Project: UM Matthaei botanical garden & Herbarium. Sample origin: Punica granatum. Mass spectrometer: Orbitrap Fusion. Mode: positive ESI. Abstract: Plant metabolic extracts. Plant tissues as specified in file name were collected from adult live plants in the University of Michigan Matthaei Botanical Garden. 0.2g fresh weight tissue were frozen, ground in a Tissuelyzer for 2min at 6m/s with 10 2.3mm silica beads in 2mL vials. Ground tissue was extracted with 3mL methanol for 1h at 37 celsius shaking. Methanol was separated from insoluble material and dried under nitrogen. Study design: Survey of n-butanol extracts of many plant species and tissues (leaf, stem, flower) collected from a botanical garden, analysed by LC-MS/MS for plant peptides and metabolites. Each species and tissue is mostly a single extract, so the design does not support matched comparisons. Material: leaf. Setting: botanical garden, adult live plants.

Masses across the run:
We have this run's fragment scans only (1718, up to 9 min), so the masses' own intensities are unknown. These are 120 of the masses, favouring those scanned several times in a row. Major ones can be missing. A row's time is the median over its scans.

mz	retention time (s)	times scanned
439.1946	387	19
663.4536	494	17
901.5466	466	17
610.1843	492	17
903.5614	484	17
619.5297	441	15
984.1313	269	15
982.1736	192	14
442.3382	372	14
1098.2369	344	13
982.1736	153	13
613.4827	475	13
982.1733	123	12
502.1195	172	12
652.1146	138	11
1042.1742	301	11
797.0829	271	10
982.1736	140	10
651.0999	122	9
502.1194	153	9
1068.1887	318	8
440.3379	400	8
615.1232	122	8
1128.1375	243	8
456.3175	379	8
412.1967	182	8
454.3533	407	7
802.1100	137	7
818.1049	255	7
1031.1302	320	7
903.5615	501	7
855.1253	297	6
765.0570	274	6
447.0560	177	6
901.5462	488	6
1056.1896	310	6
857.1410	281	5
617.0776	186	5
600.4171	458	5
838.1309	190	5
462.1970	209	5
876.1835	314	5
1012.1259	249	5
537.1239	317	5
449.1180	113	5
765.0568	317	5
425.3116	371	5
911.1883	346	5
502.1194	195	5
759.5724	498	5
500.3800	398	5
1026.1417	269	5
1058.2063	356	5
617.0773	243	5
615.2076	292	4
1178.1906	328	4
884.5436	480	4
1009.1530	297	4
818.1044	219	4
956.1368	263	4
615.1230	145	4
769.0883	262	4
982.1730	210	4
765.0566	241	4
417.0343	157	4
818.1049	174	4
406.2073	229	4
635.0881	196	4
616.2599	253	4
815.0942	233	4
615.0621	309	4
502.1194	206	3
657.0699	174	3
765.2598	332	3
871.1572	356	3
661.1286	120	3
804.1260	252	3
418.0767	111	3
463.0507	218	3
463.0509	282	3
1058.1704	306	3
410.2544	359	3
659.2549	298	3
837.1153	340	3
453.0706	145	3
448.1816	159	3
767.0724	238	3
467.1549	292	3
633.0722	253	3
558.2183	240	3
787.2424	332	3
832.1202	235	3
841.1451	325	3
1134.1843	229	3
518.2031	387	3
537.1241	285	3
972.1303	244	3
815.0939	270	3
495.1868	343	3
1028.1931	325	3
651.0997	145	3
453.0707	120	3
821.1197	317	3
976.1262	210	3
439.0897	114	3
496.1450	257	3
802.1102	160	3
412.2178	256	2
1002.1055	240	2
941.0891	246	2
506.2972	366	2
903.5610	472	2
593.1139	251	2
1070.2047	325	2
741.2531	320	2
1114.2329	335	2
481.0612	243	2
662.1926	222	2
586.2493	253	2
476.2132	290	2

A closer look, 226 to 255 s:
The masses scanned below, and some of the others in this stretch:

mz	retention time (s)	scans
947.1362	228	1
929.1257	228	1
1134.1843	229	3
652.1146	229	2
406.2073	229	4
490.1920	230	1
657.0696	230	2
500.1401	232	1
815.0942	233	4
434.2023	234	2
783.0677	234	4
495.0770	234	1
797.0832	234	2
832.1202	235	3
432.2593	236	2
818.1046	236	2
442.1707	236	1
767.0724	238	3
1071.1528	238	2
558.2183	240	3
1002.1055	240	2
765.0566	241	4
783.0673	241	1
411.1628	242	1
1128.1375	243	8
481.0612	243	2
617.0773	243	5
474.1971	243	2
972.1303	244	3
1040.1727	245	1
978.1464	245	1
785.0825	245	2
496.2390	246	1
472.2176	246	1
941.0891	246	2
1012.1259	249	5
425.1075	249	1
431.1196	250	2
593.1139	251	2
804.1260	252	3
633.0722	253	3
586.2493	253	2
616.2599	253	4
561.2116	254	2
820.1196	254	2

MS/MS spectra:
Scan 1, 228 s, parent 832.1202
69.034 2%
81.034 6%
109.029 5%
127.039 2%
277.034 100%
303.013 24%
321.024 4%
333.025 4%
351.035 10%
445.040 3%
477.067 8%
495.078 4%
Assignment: Ion C35H30NO23+, likely [M+NH4]+ of C35H26O23; structure open.
Annotated peaks: 81.034: C5H5O+; 109.029: C6H5O2+; 277.034: C13H9O7+; 351.035: C15H11O10+; 477.067: C21H17O13+; 495.078: C21H19O14+

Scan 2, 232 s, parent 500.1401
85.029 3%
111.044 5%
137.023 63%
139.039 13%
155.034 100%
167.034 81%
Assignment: Ion C21H26NO13+, likely [M+NH4]+ of C21H22O13; structure open.
Annotated peaks: 111.044: C6H7O2+; 137.023: C7H5O3+; 139.039: C7H7O3+; 155.034: C7H7O4+; 167.034: C8H7O4+
Structure candidates for C21H22O13 [M+NH4]+, most likely first: O=C(O)Cc1c(O)cc(OC2OC(CO)C(O)C(O)C2O)cc1OC(=O)c1ccc(O)c(O)c1 0.15; O=C(O)Cc1c(O)cc(O)cc1OC1OC(COC(=O)c2ccc(O)c(O)c2)C(O)C(O)C1O (in silico) 0.04; not listed 0.81

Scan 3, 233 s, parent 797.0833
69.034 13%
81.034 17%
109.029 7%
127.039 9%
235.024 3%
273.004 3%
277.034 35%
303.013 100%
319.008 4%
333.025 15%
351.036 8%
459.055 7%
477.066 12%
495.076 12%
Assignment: Comes out with scan 1, and the two masses fit one molecule, C35H26O23, as [M+NH4]+ there and [M+H-H2O]+ here. So this ion is probably C35H25O22+.
Annotated peaks: 69.034: C4H5O+; 81.034: C5H5O+; 109.029: C6H5O2+; 277.034: C13H9O7+; 333.025: C15H9O9+; 351.036: C15H11O10+; 459.055: C21H15O12+; 477.066: C21H17O13+

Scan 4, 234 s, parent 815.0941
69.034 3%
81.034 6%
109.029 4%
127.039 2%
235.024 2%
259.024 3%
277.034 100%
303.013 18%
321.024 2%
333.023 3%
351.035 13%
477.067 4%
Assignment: Appears at about the same time as scan 1, and together they fit one molecule, C35H26O23, as [M+NH4]+ there and [M+H]+ here. That would make the ion C35H27O23+.
Annotated peaks: 69.034: C4H5O+; 81.034: C5H5O+; 259.024: C13H7O6+; 277.034: C13H9O7+; 321.024: C14H9O9+; 333.023: C15H9O9+; 351.035: C15H11O10+; 477.067: C21H17O13+

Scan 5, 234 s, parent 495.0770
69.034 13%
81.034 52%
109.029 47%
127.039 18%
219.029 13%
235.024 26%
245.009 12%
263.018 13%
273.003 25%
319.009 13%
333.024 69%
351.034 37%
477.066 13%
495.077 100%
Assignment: Composition C21H19O14+; not identified further.
Annotated peaks: 69.034: C4H5O+; 81.034: C5H5O+; 109.029: C6H5O2+; 219.029: C11H7O5+; 235.024: C11H7O6+; 263.018: C12H7O7+; 333.024: C15H9O9+ loss of C6H10O5; 351.034: C15H11O10+ loss of C6H8O4; 477.066: C21H17O13+ loss of H2O; 495.077: precursor

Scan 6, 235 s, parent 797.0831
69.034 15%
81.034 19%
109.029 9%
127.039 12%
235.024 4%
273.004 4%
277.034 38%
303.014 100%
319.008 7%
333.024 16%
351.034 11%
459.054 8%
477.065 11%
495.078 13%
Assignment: Elutes with scan 1, and the two masses fit one molecule, C35H26O23, as [M+NH4]+ there and [M+H-H2O]+ here. So this ion is probably C35H25O22+.
Annotated peaks: 69.034: C4H5O+; 81.034: C5H5O+; 109.029: C6H5O2+; 277.034: C13H9O7+; 333.024: C15H9O9+; 351.034: C15H11O10+; 459.054: C21H15O12+; 477.065: C21H17O13+

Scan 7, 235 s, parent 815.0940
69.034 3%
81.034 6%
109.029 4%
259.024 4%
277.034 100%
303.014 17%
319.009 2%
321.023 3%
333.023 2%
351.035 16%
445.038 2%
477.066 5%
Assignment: Elutes with scan 1, and the two masses fit one molecule, C35H26O23, as [M+NH4]+ there and [M+H]+ here. That would make the ion C35H27O23+.
Annotated peaks: 69.034: C4H5O+; 81.034: C5H5O+; 259.024: C13H7O6+; 277.034: C13H9O7+; 321.023: C14H9O9+; 333.023: C15H9O9+; 351.035: C15H11O10+; 477.066: C21H17O13+

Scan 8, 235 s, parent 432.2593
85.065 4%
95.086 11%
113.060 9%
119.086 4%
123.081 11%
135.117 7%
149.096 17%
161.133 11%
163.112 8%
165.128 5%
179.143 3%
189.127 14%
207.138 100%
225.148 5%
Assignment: Ion C21H38NO8+, likely [M+NH4]+ of C21H34O8; structure open.
Annotated peaks: 85.065: C5H9O+; 95.086: C7H11+; 113.060: C6H9O2+; 123.081: C8H11O+; 135.117: C10H15+; 149.096: C10H13O+; 161.133: C12H17+; 163.112: C11H15O+; 165.128: C11H17O+; 189.127: C13H17O+; 207.138: C13H19O2+; 225.148: C13H21O3+

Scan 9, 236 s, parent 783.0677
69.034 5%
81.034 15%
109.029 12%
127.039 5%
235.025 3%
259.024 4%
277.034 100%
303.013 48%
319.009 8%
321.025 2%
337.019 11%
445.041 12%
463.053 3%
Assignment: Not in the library, but it fragments like Pedunculagin (O=CC1OC(=O)c2cc(O)c(O)c(O)c2-c2c(cc(O)c(O)c2O)C(=O)OC1C1OC(=O)c2cc(O)c(O)c(O)c2-c2c(cc(O)c(O)c2O)C(=O)OCC1O) offset by -2.0157 = -H2. Formula C34H22O22, [M+H]+. Probably two fewer hydrogens (one more ring or double bond); the site is not known. The link is tentative.
Annotated peaks: 69.034: C4H5O+; 81.034: C5H5O+; 259.024: C13H7O6+; 277.034: C13H9O7+; 321.025: C14H9O9+; 445.041: C20H13O12+

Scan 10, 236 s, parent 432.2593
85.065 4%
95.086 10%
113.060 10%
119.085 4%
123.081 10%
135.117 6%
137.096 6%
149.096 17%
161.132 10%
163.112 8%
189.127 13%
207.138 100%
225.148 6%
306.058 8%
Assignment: Ion C21H38NO8+, likely [M+NH4]+ of C21H34O8; structure open.
Annotated peaks: 95.086: C7H11+; 113.060: C6H9O2+; 119.085: C9H11+; 123.081: C8H11O+; 135.117: C10H15+; 137.096: C9H13O+; 149.096: C10H13O+; 161.132: C12H17+; 163.112: C11H15O+; 189.127: C13H17O+; 207.138: C13H19O2+; 225.148: C13H21O3+

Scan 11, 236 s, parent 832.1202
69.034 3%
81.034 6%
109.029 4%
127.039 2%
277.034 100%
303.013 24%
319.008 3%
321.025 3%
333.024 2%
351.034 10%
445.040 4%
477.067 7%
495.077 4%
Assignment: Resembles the [M+NH4]+ spectrum of Pedunculagin (O=CC1OC(=O)c2cc(O)c(O)c(O)c2-c2c(cc(O)c(O)c2O)C(=O)OC1C1OC(=O)c2cc(O)c(O)c(O)c2-c2c(cc(O)c(O)c2O)C(=O)OCC1O, m/z 802.1097); the precursor differs by +CH2O. Formula C35H26O23, [M+NH4]+. The formula is firmer than the structure.
Annotated peaks: 81.034: C5H5O+; 277.034: C13H9O7+; 333.024: C15H9O9+; 495.077: C21H19O14+

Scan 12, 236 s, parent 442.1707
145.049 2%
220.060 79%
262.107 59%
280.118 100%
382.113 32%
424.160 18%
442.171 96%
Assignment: Ion formula probably C20H28NO10+.
Annotated peaks: 220.060: C11H10NO4+; 262.107: C14H16NO4+ loss of C6H12O6; 280.118: C14H18NO5+ loss of C6H10O5; 382.113: C17H20NO9+ loss of C3H8O; 424.160: C20H26NO9+ loss of H2O; 442.171: precursor

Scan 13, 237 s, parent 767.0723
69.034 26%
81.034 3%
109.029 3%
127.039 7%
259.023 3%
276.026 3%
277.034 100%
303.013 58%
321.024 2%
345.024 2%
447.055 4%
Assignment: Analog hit: Pedunculagin | O=CC1OC(=O)c2cc(O)c(O)c(O)c2-c2c(cc(O)c(O)c2O)C(=O)OC1C1OC(=O)c2cc(O)c(O)c(O)c2-c2c(cc(O)c(O)c2O)C(=O)OCC1O | [M+H]+ | delta -18.0106 | -H2O. Ion formula C34H23O21+. Probably water lost: an anhydro form, or an in-source dehydration ion of the same compound; the site is not known. The formula is firmer than the structure.
Annotated peaks: 69.034: C4H5O+; 81.034: C5H5O+; 109.029: C6H5O2+; 259.023: C13H7O6+; 277.034: C13H9O7+; 321.024: C14H9O9+; 447.055: C20H15O12+

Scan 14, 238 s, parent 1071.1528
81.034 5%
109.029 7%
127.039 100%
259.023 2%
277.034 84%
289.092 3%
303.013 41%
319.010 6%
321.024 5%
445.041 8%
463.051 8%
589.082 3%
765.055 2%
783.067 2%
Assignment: Low-mass fragments fit 109.029 C6H5O2+.

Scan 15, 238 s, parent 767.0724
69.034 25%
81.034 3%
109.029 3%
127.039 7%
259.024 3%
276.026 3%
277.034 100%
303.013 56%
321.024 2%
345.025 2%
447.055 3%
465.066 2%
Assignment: Level 3: related to the [M+H]+ ion of Pedunculagin, O=CC1OC(=O)c2cc(O)c(O)c(O)c2-c2c(cc(O)c(O)c2O)C(=O)OC1C1OC(=O)c2cc(O)c(O)c(O)c2-c2c(cc(O)c(O)c2O)C(=O)OCC1O, with -H2O (-18.0106 Da). That gives C34H23O21+. Probably water lost: an anhydro form, or an in-source dehydration ion of the same compound; the site is not known. Treat the relationship as a lead only.
Annotated peaks: 69.034: C4H5O+; 81.034: C5H5O+; 109.029: C6H5O2+; 259.024: C13H7O6+; 277.034: C13H9O7+; 321.024: C14H9O9+; 447.055: C20H15O12+

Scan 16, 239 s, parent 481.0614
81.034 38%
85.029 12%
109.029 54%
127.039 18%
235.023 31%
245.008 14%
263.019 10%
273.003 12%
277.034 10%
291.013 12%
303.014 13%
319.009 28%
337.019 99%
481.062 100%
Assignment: Composition C20H17O14+; not identified further.
Annotated peaks: 81.034: C5H5O+; 85.029: C4H5O2+; 109.029: C6H5O2+; 235.023: C11H7O6+; 263.019: C12H7O7+; 277.034: C13H9O7+; 291.013: C13H7O8+ loss of C7H10O6; 337.019: C14H9O10+ loss of C6H8O4; 481.062: precursor

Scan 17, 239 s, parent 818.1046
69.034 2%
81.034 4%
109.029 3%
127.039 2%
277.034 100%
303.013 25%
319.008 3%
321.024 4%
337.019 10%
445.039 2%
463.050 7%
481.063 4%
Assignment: Ion C34H28NO23+, likely [M+NH4]+ of C34H24O23; structure open.
Annotated peaks: 81.034: C5H5O+; 277.034: C13H9O7+; 321.024: C14H9O9+; 337.019: C14H9O10+; 463.050: C20H15O13+

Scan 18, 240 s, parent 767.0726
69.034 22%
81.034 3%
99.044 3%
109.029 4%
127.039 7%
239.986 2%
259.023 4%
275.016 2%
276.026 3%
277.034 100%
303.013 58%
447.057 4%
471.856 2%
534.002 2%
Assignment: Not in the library, but it fragments like Pedunculagin (O=CC1OC(=O)c2cc(O)c(O)c(O)c2-c2c(cc(O)c(O)c2O)C(=O)OC1C1OC(=O)c2cc(O)c(O)c(O)c2-c2c(cc(O)c(O)c2O)C(=O)OCC1O) offset by -18.0106 = -H2O. That gives C34H23O21+. Probably water lost: an anhydro form, or an in-source dehydration ion of the same compound; the site is not known. The scaffold is a hypothesis.
Annotated peaks: 69.034: C4H5O+; 81.034: C5H5O+; 109.029: C6H5O2+; 259.023: C13H7O6+; 277.034: C13H9O7+; 447.057: C20H15O12+

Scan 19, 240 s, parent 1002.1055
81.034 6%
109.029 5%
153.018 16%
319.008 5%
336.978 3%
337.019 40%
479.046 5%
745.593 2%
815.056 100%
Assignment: Low-mass fragments fit 109.029 C6H5O2+, 81.034 C5H5O+.

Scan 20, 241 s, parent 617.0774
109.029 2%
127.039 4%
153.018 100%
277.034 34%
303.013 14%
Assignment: Composition C27H21O17+; not identified further.
Annotated peaks: 153.018: C7H5O4+; 277.034: C13H9O7+

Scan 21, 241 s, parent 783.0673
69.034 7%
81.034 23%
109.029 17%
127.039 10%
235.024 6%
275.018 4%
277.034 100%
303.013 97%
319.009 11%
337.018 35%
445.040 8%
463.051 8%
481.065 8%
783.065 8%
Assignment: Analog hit: Pedunculagin | O=CC1OC(=O)c2cc(O)c(O)c(O)c2-c2c(cc(O)c(O)c2O)C(=O)OC1C1OC(=O)c2cc(O)c(O)c(O)c2-c2c(cc(O)c(O)c2O)C(=O)OCC1O | [M+H]+ | delta -2.0157 | -H2. Ion C34H23O22+, neutral C34H22O22. Treat the relationship as a lead only.
Annotated peaks: 69.034: C4H5O+; 81.034: C5H5O+; 275.018: C13H7O7+; 277.034: C13H9O7+; 445.040: C20H13O12+; 463.051: C20H15O13+; 783.065: precursor

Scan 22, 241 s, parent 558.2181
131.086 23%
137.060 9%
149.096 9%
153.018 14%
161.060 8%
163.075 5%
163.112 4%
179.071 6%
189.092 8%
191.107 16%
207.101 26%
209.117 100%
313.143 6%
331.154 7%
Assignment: Ion C25H36NO13+, likely [M+NH4]+ of C25H32O13; structure open.
Annotated peaks: 131.086: C10H11+; 137.060: C8H9O2+; 149.096: C10H13O+; 153.018: C7H5O4+; 161.060: C10H9O2+; 163.075: C10H11O2+; 163.112: C11H15O+; 179.071: C10H11O3+; 189.092: C12H13O2+; 191.107: C12H15O2+; 207.101: C12H15O3+; 209.117: C12H17O3+; 313.143: C19H21O4+; 331.154: C19H23O5+
Structure candidates for C25H32O13 [M+NH4]+, most likely first: O=C(O)CC1CCC(=O)C1CC=CCCOC1OC(COC(=O)c2cc(O)c(O)c(O)c2)C(O)C(O)C1O 0.24; CC(C=CCC1C(=O)CCC1CC(=O)O)OC1OC(COC(=O)c2cc(O)c(O)c(O)c2)C(O)C(O)C1O 0.22; not listed 0.54

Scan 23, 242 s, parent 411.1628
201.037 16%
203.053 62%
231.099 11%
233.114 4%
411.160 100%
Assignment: Ion C18H28NaO9+, likely [M+Na]+ of C18H28O9; structure open.
Annotated peaks: 201.037: C6H10NaO6+; 203.053: C6H12NaO6+; 231.099: C12H16NaO3+ loss of C6H12O6; 233.114: C12H18NaO3+ loss of C6H10O6; 411.160: precursor

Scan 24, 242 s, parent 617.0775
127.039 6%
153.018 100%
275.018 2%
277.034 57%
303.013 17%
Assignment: Composition C27H21O17+; not identified further. Class: Tannins.
Annotated peaks: 153.018: C7H5O4+; 277.034: C13H9O7+

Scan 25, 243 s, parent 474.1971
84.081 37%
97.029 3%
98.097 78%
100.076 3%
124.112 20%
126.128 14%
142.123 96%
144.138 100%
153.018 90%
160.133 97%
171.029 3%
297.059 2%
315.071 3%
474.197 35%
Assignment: Ion formula probably C21H32NO11+. This ion alone may not settle the call.
Annotated peaks: 84.081: C5H10N+; 98.097: C6H12N+; 124.112: C8H14N+; 126.128: C8H16N+; 142.123: C8H16NO+; 144.138: C8H18NO+; 153.018: C7H5O4+; 160.133: C8H18NO2+; 474.197: precursor

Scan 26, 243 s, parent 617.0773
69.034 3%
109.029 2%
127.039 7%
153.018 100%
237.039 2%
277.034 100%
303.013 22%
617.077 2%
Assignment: Composition C27H21O17+; not identified further.
Annotated peaks: 153.018: C7H5O4+; 277.034: C13H9O7+; 617.077: precursor

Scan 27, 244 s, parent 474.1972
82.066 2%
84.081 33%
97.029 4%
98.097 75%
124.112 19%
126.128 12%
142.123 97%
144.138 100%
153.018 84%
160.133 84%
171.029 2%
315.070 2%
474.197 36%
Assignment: Ion formula probably C21H32NO11+. This ion alone may not settle the call.
Annotated peaks: 84.081: C5H10N+; 98.097: C6H12N+; 124.112: C8H14N+; 126.128: C8H16N+; 142.123: C8H16NO+; 144.138: C8H18NO+; 153.018: C7H5O4+; 160.133: C8H18NO2+; 474.197: precursor

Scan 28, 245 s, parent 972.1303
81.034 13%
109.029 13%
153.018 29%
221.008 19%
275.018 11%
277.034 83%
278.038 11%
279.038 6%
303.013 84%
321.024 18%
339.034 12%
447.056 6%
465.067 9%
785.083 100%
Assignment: Tentatively O=C(O)CC1C(=O)Oc2c(O)c(O)cc3c2C1C(O)C(=O)OC1C2COC(=O)c4cc(O)c(O)c(O)c4-c4c(cc(O)c(O)c4O)C(=O)OC1C(OC3=O)C(OC(=O)c1cc(O)c(O)c(O)c1)O2 or a related isomer (C41H30O27, [M+NH4]+). Class: Tannins.
Annotated peaks: 81.034: C5H5O+; 109.029: C6H5O2+; 153.018: C7H5O4+; 275.018: C13H7O7+; 277.034: C13H9O7+; 321.024: C14H9O9+; 339.034: C14H11O10+; 447.056: C20H15O12+; 465.067: C20H17O13+; 785.083: C34H25O22+ loss of C7H9NO5

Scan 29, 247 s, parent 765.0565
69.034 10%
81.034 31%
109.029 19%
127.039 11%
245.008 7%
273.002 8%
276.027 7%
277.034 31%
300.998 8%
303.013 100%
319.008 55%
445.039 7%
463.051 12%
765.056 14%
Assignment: Comes out with scan 17, and together they fit one molecule, C34H24O23, as [M+NH4]+ there and [M+H-2H2O]+ here. That would make the ion C34H21O21+.
Annotated peaks: 69.034: C4H5O+; 81.034: C5H5O+; 109.029: C6H5O2+; 277.034: C13H9O7+; 445.039: C20H13O12+; 765.056: precursor

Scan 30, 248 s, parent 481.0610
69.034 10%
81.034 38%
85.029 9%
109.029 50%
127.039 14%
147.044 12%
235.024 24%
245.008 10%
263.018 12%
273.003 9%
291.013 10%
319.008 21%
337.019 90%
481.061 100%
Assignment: Composition C20H17O14+; not identified further.
Annotated peaks: 69.034: C4H5O+; 81.034: C5H5O+; 85.029: C4H5O2+; 109.029: C6H5O2+; 147.044: C9H7O2+; 235.024: C11H7O6+; 263.018: C12H7O7+; 291.013: C13H7O8+ loss of C7H10O6; 337.019: C14H9O10+ loss of C6H8O4; 481.061: precursor

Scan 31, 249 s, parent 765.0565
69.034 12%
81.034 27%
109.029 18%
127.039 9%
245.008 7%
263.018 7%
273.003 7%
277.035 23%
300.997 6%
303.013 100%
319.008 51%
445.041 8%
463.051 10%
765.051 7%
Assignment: Appears at about the same time as scan 17, and the two masses fit one molecule, C34H24O23, as [M+NH4]+ there and [M+H-2H2O]+ here. That would make the ion C34H21O21+.
Annotated peaks: 69.034: C4H5O+; 81.034: C5H5O+; 109.029: C6H5O2+; 263.018: C12H7O7+; 277.035: C13H9O7+; 445.041: C20H13O12+; 765.051: precursor

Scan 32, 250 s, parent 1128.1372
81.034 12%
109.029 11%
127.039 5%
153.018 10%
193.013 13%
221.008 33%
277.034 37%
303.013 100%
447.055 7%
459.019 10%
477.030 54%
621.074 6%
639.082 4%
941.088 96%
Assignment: Low-mass fragments fit 109.029 C6H5O2+, 81.034 C5H5O+.

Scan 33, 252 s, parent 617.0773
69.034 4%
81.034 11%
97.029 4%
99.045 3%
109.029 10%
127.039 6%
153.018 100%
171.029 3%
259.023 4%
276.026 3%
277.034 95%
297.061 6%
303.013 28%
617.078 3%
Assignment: Composition C27H21O17+; not identified further.
Annotated peaks: 81.034: C5H5O+; 97.029: C5H5O2+; 109.029: C6H5O2+; 153.018: C7H5O4+; 277.034: C13H9O7+; 297.061: C13H13O8+; 617.078: precursor

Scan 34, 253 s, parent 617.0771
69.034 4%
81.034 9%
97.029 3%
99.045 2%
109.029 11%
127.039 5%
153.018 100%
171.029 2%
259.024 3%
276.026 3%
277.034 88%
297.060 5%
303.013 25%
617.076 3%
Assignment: Composition C27H21O17+; not identified further.
Annotated peaks: 69.034: C4H5O+; 81.034: C5H5O+; 109.029: C6H5O2+; 153.018: C7H5O4+; 277.034: C13H9O7+; 297.060: C13H13O8+; 617.076: precursor

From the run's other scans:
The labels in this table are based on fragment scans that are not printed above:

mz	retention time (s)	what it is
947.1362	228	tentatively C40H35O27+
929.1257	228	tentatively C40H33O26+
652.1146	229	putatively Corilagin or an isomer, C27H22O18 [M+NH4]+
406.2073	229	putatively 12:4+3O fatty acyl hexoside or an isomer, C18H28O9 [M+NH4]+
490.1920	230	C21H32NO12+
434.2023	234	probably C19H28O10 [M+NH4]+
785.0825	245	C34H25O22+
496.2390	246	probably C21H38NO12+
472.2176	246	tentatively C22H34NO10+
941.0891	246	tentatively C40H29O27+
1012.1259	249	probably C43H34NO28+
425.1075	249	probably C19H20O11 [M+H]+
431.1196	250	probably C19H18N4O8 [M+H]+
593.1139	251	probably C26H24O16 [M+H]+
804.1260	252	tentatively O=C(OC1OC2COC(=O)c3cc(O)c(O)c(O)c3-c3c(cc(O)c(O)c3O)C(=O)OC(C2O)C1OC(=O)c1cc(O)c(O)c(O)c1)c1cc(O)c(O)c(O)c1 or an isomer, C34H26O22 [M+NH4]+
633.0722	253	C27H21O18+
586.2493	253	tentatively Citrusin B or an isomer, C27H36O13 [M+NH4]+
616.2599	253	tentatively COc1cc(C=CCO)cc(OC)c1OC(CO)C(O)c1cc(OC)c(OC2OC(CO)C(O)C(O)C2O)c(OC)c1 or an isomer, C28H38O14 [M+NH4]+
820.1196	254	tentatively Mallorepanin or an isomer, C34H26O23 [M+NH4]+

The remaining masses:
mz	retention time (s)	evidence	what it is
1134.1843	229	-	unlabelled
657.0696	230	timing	probably [M+Na]+ of the molecule that gives 652.1146 (putatively Corilagin or an isomer)
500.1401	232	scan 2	probably C21H22O13 [M+NH4]+
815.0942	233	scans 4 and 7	probably C35H26O23 [M+H]+
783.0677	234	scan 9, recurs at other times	probably C34H22O22 [M+H]+ (perhaps background, or a peak's tail)
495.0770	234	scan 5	C21H19O14+
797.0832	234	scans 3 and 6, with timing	probably [M+H-H2O]+ of the molecule that gives 815.0942 (C35H26O23)
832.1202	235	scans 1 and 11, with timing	probably [M+NH4]+ of the molecule that gives 815.0942 (C35H26O23)
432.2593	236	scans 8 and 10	probably C21H34O8 [M+NH4]+
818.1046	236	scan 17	probably C34H24O23 [M+NH4]+
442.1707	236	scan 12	tentatively C20H28NO10+
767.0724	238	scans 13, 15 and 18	C34H23O21+
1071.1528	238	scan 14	unlabelled
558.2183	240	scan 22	probably C25H32O13 [M+NH4]+
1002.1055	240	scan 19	unlabelled
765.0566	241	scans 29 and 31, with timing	probably [M+H-2H2O]+ of the molecule that gives 818.1046 (C34H24O23)
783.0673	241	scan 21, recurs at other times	probably C34H22O22 [M+H]+ (perhaps background, or a peak's tail)
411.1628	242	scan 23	probably C18H28O9 [M+Na]+
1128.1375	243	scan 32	unlabelled
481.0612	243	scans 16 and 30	C20H17O14+
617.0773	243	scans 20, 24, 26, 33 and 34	C27H21O17+
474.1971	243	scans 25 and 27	tentatively C21H32NO11+
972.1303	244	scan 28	tentatively O=C(O)CC1C(=O)Oc2c(O)c(O)cc3c2C1C(O)C(=O)OC1C2COC(=O)c4cc(O)c(O)c(O)c4-c4c(cc(O)c(O)c4O)C(=O)OC1C(OC3=O)C(OC(=O)c1cc(O)c(O)c(O)c1)O2 or an isomer, C41H30O27 [M+NH4]+
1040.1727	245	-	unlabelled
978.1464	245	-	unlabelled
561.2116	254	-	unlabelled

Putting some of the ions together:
- At 229 s, 2 masses probably come from one molecule, putatively Corilagin or an isomer (C27H22O18): 652.1146 [M+NH4]+ and 657.0696 [M+Na]+.
- At 233 s, 3 masses probably come from one molecule, C35H26O23: 815.0942 [M+H]+, 832.1202 [M+NH4]+ and 797.0832 [M+H-H2O]+.
- At 236 s, 2 masses probably come from one molecule, C34H24O23: 818.1046 [M+NH4]+ and 765.0566 [M+H-2H2O]+.